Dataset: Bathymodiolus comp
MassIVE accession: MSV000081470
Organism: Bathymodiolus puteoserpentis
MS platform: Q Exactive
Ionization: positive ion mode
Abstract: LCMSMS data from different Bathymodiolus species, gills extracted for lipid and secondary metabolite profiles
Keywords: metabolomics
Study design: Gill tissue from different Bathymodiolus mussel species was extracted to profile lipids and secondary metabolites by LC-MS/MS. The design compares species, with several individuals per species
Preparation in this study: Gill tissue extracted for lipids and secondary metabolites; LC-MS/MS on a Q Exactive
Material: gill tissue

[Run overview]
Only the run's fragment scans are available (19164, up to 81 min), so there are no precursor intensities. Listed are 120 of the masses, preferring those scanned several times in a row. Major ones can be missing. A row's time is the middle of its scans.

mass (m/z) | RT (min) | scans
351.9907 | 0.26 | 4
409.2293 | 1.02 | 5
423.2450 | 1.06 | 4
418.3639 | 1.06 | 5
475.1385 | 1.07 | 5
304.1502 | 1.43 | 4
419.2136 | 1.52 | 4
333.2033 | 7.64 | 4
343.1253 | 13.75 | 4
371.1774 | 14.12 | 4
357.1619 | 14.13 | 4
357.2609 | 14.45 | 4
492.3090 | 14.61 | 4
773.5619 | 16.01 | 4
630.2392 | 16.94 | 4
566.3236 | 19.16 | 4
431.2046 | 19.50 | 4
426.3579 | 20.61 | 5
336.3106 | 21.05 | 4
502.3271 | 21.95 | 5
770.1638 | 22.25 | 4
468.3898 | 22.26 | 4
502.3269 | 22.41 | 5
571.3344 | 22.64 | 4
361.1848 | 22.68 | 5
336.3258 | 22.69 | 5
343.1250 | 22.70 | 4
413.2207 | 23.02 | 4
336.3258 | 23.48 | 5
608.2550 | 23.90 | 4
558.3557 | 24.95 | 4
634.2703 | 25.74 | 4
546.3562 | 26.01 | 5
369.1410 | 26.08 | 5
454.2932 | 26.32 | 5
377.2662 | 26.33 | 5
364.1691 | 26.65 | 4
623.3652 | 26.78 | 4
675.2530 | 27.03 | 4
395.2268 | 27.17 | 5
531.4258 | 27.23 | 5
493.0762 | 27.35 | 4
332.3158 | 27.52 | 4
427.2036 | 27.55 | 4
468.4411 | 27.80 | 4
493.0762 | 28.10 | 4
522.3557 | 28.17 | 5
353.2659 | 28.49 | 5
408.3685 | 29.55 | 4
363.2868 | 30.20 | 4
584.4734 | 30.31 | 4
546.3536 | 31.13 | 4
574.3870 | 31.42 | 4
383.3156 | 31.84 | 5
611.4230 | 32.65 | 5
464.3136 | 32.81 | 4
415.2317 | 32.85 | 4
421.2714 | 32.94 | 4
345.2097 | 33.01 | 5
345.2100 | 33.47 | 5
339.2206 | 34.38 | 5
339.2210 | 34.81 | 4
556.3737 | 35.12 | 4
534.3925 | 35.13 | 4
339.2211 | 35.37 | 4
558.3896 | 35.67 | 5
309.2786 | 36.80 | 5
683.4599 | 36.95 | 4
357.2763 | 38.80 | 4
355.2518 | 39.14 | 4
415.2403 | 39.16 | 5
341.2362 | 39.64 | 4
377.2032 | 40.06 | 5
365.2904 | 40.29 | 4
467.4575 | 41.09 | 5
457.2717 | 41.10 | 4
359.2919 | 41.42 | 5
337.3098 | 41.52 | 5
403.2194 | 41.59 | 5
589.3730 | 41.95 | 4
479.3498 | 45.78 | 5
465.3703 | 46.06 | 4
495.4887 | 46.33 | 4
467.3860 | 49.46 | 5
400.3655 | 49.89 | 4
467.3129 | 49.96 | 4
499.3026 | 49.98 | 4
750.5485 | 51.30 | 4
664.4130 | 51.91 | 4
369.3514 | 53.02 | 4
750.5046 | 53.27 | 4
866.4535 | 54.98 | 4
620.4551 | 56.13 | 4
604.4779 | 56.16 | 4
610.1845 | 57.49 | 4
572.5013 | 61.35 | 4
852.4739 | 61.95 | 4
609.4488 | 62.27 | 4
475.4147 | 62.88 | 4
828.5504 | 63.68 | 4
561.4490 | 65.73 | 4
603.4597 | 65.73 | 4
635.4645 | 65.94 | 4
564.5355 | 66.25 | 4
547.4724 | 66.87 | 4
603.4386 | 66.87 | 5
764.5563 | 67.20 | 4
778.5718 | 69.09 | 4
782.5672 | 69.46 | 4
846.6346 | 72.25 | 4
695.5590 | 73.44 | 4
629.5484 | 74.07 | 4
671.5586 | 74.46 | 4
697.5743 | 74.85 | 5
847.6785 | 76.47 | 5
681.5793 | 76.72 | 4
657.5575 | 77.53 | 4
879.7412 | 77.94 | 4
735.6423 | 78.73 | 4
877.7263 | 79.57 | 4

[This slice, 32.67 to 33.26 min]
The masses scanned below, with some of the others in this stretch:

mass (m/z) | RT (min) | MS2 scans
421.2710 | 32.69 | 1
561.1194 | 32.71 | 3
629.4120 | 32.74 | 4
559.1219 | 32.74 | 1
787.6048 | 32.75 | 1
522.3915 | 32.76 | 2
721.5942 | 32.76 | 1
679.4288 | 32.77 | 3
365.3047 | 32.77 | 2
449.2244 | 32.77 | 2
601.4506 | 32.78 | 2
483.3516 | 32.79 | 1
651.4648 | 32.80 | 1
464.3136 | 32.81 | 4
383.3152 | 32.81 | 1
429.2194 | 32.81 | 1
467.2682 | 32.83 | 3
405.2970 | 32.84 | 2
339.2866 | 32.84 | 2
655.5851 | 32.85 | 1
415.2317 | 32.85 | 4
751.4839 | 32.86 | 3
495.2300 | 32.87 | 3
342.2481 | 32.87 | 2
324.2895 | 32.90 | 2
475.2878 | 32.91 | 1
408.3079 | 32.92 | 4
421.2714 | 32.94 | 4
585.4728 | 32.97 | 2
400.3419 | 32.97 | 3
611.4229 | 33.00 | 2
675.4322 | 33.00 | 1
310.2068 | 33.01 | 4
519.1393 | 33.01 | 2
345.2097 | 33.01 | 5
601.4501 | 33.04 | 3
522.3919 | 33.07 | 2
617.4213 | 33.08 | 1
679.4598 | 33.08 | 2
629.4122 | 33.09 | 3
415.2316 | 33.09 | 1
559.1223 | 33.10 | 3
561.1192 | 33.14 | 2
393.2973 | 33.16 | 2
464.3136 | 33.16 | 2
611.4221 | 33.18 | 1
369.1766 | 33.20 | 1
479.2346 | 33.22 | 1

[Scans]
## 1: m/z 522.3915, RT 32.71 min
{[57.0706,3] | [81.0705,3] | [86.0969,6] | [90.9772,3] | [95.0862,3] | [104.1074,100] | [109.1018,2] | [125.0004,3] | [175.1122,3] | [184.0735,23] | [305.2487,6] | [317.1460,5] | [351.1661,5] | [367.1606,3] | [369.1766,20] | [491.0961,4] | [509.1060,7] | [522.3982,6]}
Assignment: [M+H]+ of LPC O-19:1, C27H56NO6P.
Annotated peaks:
- 522.3982 precursor
- 184.0735 C5H15NO4P+
- 104.1074 C5H14NO+
- 86.0969 C5H12N+

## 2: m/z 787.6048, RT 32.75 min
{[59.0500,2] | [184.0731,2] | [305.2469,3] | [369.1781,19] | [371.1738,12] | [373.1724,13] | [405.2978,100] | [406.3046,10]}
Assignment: A weak lead: MG 20:2, C23H42O4, [2M+Na]+. This ion alone may not settle the call.
Annotated peaks:
- 405.2978 C23H42NaO4+

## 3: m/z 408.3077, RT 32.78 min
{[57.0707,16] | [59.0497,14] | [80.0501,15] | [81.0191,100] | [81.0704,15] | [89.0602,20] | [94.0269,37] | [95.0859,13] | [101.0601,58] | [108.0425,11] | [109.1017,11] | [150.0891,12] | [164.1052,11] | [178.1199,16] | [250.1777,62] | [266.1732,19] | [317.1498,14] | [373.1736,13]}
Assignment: By mass alone: 109.1017 C8H13+, 101.0601 C5H9O2+, 95.0859 C7H11+, 89.0602 C4H9O2+, 81.0704 C6H9+, 80.0501 C5H6N+, 59.0497 C3H7O+. Possible markers: 89.0602 (polyethylene glycol unit).

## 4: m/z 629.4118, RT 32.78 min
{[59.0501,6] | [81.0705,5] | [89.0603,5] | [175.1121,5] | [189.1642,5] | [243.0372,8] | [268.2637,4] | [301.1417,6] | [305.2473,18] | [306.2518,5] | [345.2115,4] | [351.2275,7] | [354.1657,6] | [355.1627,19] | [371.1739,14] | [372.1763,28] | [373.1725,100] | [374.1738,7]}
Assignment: By mass alone: 89.0603 C4H9O2+, 81.0705 C6H9+.

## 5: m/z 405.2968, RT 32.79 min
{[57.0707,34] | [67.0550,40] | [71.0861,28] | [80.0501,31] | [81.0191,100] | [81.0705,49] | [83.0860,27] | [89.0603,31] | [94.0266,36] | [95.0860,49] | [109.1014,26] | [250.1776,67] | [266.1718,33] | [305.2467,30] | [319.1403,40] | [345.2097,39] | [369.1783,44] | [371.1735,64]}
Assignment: A weak lead: MG 20:2, C23H42O4, [M+Na]+. This ion alone may not settle the call.
Annotated peaks:
- 305.2467 C18H34NaO2+
- 109.1014 C8H13+
- 95.0860 C7H11+
- 83.0860 C6H11+
- 81.0705 C6H9+
- 71.0861 C5H11+
- 67.0550 C5H7+
- 57.0707 C4H9+

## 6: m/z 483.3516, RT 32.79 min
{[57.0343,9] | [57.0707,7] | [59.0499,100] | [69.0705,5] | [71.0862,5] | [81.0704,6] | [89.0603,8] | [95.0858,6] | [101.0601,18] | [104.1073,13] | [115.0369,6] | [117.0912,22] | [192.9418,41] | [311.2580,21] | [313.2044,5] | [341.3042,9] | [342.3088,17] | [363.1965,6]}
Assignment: [M+H]+ of C24H50O9; probably PPG (8), CC(O)COC(C)COC(C)COC(C)COC(C)COC(C)COC(C)COC(C)CO or a near isomer. Likely class: Organooxygen compounds.
Structure candidates for C24H50O9 [M+H]+, most likely first:
- PPG (8), CC(O)COC(C)COC(C)COC(C)COC(C)COC(C)COC(C)COC(C)CO (21%)
- CC(O)COC(C)COC(C)COC(C)COCC(C)OCC(C)OCC(C)OCC(C)O (13%)
- other (66%)
Annotated peaks:
- 117.0912 C6H13O2+
- 101.0601 C5H9O2+
- 95.0858 C7H11+
- 89.0603 C4H9O2+
- 81.0704 C6H9+
- 71.0862 C5H11+
- 69.0705 C5H9+
- 59.0499 C3H7O+
- 57.0707 C4H9+
- 57.0343 C3H5O+

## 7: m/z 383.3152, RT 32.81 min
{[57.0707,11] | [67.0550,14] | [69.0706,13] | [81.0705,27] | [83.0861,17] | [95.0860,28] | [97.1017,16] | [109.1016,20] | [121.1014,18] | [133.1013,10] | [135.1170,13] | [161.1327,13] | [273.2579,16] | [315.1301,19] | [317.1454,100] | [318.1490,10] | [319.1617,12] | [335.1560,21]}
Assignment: Elutes with scan 2, and together they fit one molecule, C23H42O4, as [2M+Na]+ there and [M+H]+ here. The ion is then C23H43O4+.
Annotated peaks:
- 273.2579 C20H33+
- 161.1327 C12H17+
- 135.1170 C10H15+
- 133.1013 C10H13+
- 121.1014 C9H13+
- 109.1016 C8H13+
- 97.1017 C7H13+
- 95.0860 C7H11+
- 83.0861 C6H11+
- 81.0705 C6H9+
- 69.0706 C5H9+
- 67.0550 C5H7+
- 57.0707 C4H9+

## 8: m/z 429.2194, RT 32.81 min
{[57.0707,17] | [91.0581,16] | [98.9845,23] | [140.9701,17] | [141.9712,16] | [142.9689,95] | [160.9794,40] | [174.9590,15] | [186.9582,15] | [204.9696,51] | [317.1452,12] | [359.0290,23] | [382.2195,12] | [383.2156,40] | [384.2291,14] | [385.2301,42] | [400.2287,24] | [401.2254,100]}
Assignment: Mass differences fit CO to 401.2254, CO2 to 385.2301, CH2O2 to 383.2156. By mass alone: 57.0707 C4H9+.

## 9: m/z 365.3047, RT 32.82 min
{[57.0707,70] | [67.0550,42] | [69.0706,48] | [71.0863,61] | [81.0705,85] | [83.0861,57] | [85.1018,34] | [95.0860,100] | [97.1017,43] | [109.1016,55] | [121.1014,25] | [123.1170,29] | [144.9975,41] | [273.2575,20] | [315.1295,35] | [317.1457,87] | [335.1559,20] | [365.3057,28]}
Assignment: A weak lead: MG 20:2, C23H42O4, [M+H-H2O]+.
Annotated peaks:
- 365.3057 precursor
- 123.1170 C9H15+
- 121.1014 C9H13+
- 109.1016 C8H13+
- 97.1017 C7H13+
- 95.0860 C7H11+
- 85.1018 C6H13+
- 83.0861 C6H11+
- 81.0705 C6H9+
- 71.0863 C5H11+
- 69.0706 C5H9+
- 67.0550 C5H7+
- 57.0707 C4H9+

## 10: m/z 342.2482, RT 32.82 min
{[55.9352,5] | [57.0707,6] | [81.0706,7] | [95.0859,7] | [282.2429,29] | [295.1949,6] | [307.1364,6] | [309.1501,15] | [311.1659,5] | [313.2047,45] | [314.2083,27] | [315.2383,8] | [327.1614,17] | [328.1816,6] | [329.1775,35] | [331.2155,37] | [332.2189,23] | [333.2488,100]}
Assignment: Best ion formula, uncertain: C15H36NO7+. This spectrum alone may not be enough to confirm it. Some main peaks are unassigned, so the spectrum may be mixed.

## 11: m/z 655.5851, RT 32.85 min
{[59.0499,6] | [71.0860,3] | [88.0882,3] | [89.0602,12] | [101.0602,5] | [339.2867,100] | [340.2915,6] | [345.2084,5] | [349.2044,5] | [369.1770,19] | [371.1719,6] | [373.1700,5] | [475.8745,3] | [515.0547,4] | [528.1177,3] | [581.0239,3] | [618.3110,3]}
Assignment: By mass alone: 89.0602 C4H9O2+, 59.0499 C3H7O+.

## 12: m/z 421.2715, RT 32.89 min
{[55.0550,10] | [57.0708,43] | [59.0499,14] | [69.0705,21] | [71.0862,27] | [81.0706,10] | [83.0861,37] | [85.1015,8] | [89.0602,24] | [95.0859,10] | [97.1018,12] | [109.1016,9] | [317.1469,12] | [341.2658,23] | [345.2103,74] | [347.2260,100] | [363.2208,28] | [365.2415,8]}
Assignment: Best ion formula, uncertain: C23H42KO4+. This ion alone may not settle the call.

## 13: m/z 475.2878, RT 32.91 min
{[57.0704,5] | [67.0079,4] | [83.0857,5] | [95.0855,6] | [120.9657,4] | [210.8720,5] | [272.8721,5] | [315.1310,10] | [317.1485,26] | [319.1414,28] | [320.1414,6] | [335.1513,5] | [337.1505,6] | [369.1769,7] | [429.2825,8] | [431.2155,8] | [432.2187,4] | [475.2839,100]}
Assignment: Mass differences fit CH2O2 to 429.2825. By mass alone: 95.0855 C7H11+, 83.0857 C6H11+, 57.0704 C4H9+.

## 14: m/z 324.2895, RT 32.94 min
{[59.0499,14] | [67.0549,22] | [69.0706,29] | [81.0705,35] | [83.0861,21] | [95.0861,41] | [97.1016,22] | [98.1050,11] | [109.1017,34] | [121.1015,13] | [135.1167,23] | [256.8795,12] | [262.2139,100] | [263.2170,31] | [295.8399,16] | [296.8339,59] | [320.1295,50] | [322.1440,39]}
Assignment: Likely formula C20H34O2 ([M+NH4]+, ion C20H38NO2+).

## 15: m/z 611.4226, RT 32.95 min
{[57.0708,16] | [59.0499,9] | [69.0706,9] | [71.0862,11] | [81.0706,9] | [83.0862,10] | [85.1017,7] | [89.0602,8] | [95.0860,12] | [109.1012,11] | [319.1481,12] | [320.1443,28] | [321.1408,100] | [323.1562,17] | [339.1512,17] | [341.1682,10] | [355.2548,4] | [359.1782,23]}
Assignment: By mass alone: 109.1012 C8H13+, 95.0860 C7H11+, 89.0602 C4H9O2+, 85.1017 C6H13+, 83.0862 C6H11+, 81.0706 C6H9+, 71.0862 C5H11+, 69.0706 C5H9+, 59.0499 C3H7O+.

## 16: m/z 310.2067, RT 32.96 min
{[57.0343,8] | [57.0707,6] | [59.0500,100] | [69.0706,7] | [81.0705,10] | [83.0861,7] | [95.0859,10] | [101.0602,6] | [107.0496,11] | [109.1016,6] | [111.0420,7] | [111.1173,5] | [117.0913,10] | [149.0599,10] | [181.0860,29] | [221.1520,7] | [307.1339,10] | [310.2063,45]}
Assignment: Best ion formula, uncertain: C16H30NaO4+. The selected precursor is its M+1 isotope peak.

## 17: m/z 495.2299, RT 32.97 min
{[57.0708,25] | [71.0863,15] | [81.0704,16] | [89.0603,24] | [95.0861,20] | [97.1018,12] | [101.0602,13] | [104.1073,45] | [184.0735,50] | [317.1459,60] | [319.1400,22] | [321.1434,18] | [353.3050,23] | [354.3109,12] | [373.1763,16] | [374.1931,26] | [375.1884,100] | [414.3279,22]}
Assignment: By mass alone: 104.1073 C5H14NO+, 101.0602 C5H9O2+, 97.1018 C7H13+, 95.0861 C7H11+, 89.0603 C4H9O2+, 81.0704 C6H9+, 71.0863 C5H11+. Possible markers: 104.1073 (choline), 89.0603 (polyethylene glycol unit).

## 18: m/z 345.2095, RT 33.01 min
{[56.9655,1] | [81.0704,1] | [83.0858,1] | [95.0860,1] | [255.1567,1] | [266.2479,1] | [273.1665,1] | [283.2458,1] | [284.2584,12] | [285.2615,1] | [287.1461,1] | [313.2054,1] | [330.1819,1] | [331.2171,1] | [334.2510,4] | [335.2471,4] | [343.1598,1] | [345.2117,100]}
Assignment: By mass alone: 95.0860 C7H11+, 83.0858 C6H11+, 81.0704 C6H9+.

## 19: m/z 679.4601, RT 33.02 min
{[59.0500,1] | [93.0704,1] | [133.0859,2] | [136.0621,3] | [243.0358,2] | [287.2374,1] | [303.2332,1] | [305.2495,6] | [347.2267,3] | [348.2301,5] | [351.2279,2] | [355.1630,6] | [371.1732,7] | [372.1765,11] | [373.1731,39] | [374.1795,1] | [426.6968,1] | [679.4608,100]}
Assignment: [M+Na]+ of C33H68O12, probably PPG (11), CC(O)COC(C)COC(C)COC(C)COC(C)COC(C)COC(C)COC(C)COC(C)COC(C)COC(C)CO. Likely class: Organooxygen compounds. This ion alone may not settle the call.
Annotated peaks:
- 679.4608 precursor
- 373.1731 C14H29O11+
- 348.2301 C21H32O4+•
- 305.2495 C20H33O2+
- 243.0358 C6H11O10+
- 133.0859 C6H13O3+

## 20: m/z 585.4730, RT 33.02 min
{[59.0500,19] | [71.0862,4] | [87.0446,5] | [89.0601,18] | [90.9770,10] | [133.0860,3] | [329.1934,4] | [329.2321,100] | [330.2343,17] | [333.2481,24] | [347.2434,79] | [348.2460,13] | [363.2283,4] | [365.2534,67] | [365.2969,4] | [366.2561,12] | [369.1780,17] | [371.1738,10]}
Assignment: By mass alone: 89.0601 C4H9O2+, 59.0500 C3H7O+. Possible markers: 89.0601 (polyethylene glycol unit).

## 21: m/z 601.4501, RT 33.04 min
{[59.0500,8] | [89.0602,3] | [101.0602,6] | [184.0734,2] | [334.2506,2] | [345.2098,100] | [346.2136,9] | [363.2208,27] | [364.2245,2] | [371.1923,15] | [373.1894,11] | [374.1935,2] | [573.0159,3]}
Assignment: By mass alone: 101.0602 C5H9O2+, 59.0500 C3H7O+.

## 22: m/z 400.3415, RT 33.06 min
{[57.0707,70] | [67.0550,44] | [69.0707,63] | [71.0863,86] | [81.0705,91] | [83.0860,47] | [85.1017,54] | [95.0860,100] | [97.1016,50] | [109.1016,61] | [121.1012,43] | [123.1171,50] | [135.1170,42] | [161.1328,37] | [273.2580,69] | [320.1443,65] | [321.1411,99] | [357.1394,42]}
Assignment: A weak lead: MG 20:2, C23H42O4, [M+NH4]+.
Annotated peaks:
- 273.2580 C20H33+
- 161.1328 C12H17+
- 135.1170 C10H15+
- 123.1171 C9H15+
- 121.1012 C9H13+
- 109.1016 C8H13+
- 97.1016 C7H13+
- 95.0860 C7H11+
- 85.1017 C6H13+
- 83.0860 C6H11+
- 81.0705 C6H9+
- 71.0863 C5H11+
- 69.0707 C5H9+
- 67.0550 C5H7+
- 57.0707 C4H9+

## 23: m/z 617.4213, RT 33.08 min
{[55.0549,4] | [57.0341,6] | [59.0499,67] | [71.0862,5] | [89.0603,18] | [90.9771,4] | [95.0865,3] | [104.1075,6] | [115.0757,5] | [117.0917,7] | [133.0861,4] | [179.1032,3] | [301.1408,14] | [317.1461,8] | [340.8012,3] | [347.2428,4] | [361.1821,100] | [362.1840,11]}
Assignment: By mass alone: 117.0917 C6H13O2+, 104.1075 C5H14NO+, 89.0603 C4H9O2+, 59.0499 C3H7O+, 57.0341 C3H5O+. Possible markers: 89.0603 (polyethylene glycol unit).

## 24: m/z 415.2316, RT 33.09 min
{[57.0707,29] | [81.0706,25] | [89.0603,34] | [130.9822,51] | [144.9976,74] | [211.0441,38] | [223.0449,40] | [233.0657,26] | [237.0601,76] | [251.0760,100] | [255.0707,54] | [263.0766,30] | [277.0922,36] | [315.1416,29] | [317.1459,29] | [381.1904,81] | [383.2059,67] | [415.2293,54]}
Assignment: Mass differences fit CH4O to 383.2059. By mass alone: 89.0603 C4H9O2+, 81.0706 C6H9+. Possible markers: 89.0603 (polyethylene glycol unit).

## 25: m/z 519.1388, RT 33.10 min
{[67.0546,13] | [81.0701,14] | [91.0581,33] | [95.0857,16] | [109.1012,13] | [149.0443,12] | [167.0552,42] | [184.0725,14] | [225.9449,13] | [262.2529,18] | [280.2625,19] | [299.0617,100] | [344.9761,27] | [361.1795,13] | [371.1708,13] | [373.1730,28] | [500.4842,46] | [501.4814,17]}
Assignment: Likely metal adduct ion.

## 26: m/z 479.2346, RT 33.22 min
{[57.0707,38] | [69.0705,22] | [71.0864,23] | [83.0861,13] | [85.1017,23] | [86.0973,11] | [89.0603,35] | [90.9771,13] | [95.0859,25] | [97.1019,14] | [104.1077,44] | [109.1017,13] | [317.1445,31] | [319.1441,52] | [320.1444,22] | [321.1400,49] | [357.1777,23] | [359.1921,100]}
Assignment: By mass alone: 109.1017 C8H13+, 104.1077 C5H14NO+, 97.1019 C7H13+, 95.0859 C7H11+, 89.0603 C4H9O2+, 86.0973 C5H12N+, 85.1017 C6H13+, 83.0861 C6H11+, 69.0705 C5H9+, 57.0707 C4H9+. Possible markers: 104.1077 (choline), 89.0603 (polyethylene glycol unit).

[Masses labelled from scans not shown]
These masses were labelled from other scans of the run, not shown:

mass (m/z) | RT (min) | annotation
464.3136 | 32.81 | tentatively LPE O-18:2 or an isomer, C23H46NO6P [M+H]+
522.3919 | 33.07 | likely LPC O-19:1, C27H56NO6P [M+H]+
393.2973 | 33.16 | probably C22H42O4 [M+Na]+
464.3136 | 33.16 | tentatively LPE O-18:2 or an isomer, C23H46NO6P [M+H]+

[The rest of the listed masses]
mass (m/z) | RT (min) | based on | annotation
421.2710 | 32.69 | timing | probably [M+K]+ of the molecule that gives 787.6048 (tentatively MG 20:2)
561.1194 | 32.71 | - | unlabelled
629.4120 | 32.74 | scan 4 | unlabelled
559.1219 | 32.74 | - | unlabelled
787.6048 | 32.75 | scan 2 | tentatively MG 20:2, C23H42O4 [2M+Na]+
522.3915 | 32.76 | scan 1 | LPC O-19:1, C27H56NO6P [M+H]+
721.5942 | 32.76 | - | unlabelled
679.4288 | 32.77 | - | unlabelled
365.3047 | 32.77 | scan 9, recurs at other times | tentatively MG 20:2, C23H42O4 [M+H-H2O]+ (perhaps background, or a peak's tail)
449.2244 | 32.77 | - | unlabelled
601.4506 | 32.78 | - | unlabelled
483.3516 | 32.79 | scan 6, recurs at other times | likely PPG (8) or an isomer, C24H50O9 [M+H]+, usually a lab contaminant (perhaps background, or a peak's tail)
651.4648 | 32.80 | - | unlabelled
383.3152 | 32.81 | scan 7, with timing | probably [M+H]+ of the molecule that gives 787.6048 (tentatively MG 20:2)
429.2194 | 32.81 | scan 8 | unlabelled
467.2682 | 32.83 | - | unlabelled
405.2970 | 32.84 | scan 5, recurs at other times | tentatively MG 20:2, C23H42O4 [M+Na]+ (perhaps background, or a peak's tail)
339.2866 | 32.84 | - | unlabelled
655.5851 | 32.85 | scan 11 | unlabelled
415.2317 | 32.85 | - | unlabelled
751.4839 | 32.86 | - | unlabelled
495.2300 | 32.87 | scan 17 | unlabelled
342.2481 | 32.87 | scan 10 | tentatively C15H36NO7+ (the spectrum may be mixed)
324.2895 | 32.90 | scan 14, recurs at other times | probably C20H34O2 [M+NH4]+ (perhaps background, or a peak's tail)
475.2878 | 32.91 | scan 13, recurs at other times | unlabelled (perhaps background, or a peak's tail)
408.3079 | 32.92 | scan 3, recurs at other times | unlabelled (perhaps background, or a peak's tail)
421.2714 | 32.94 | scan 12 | tentatively C23H42KO4+
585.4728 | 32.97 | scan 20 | unlabelled
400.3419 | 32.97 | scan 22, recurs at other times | tentatively MG 20:2, C23H42O4 [M+NH4]+ (perhaps background, or a peak's tail)
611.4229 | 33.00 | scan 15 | unlabelled
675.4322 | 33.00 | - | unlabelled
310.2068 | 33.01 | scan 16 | perhaps an isotope peak of C16H30NaO4+
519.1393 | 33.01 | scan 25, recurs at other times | probably a metal adduct ion (perhaps background, or a peak's tail)
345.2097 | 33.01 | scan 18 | unlabelled
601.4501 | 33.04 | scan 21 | unlabelled
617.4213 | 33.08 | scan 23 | unlabelled
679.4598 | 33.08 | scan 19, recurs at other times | likely PPG (11), C33H68O12 [M+Na]+, usually a lab contaminant (perhaps background, or a peak's tail)
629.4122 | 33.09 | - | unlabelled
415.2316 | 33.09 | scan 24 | unlabelled
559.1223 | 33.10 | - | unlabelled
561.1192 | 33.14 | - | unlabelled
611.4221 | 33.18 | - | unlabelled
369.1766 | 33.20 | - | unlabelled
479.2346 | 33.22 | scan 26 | unlabelled

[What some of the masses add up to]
- At 32.75 min, 3 masses probably come from one molecule, tentatively MG 20:2 (C23H42O4): 787.6048 [2M+Na]+, 383.3152 [M+H]+ and 421.2710 [M+K]+.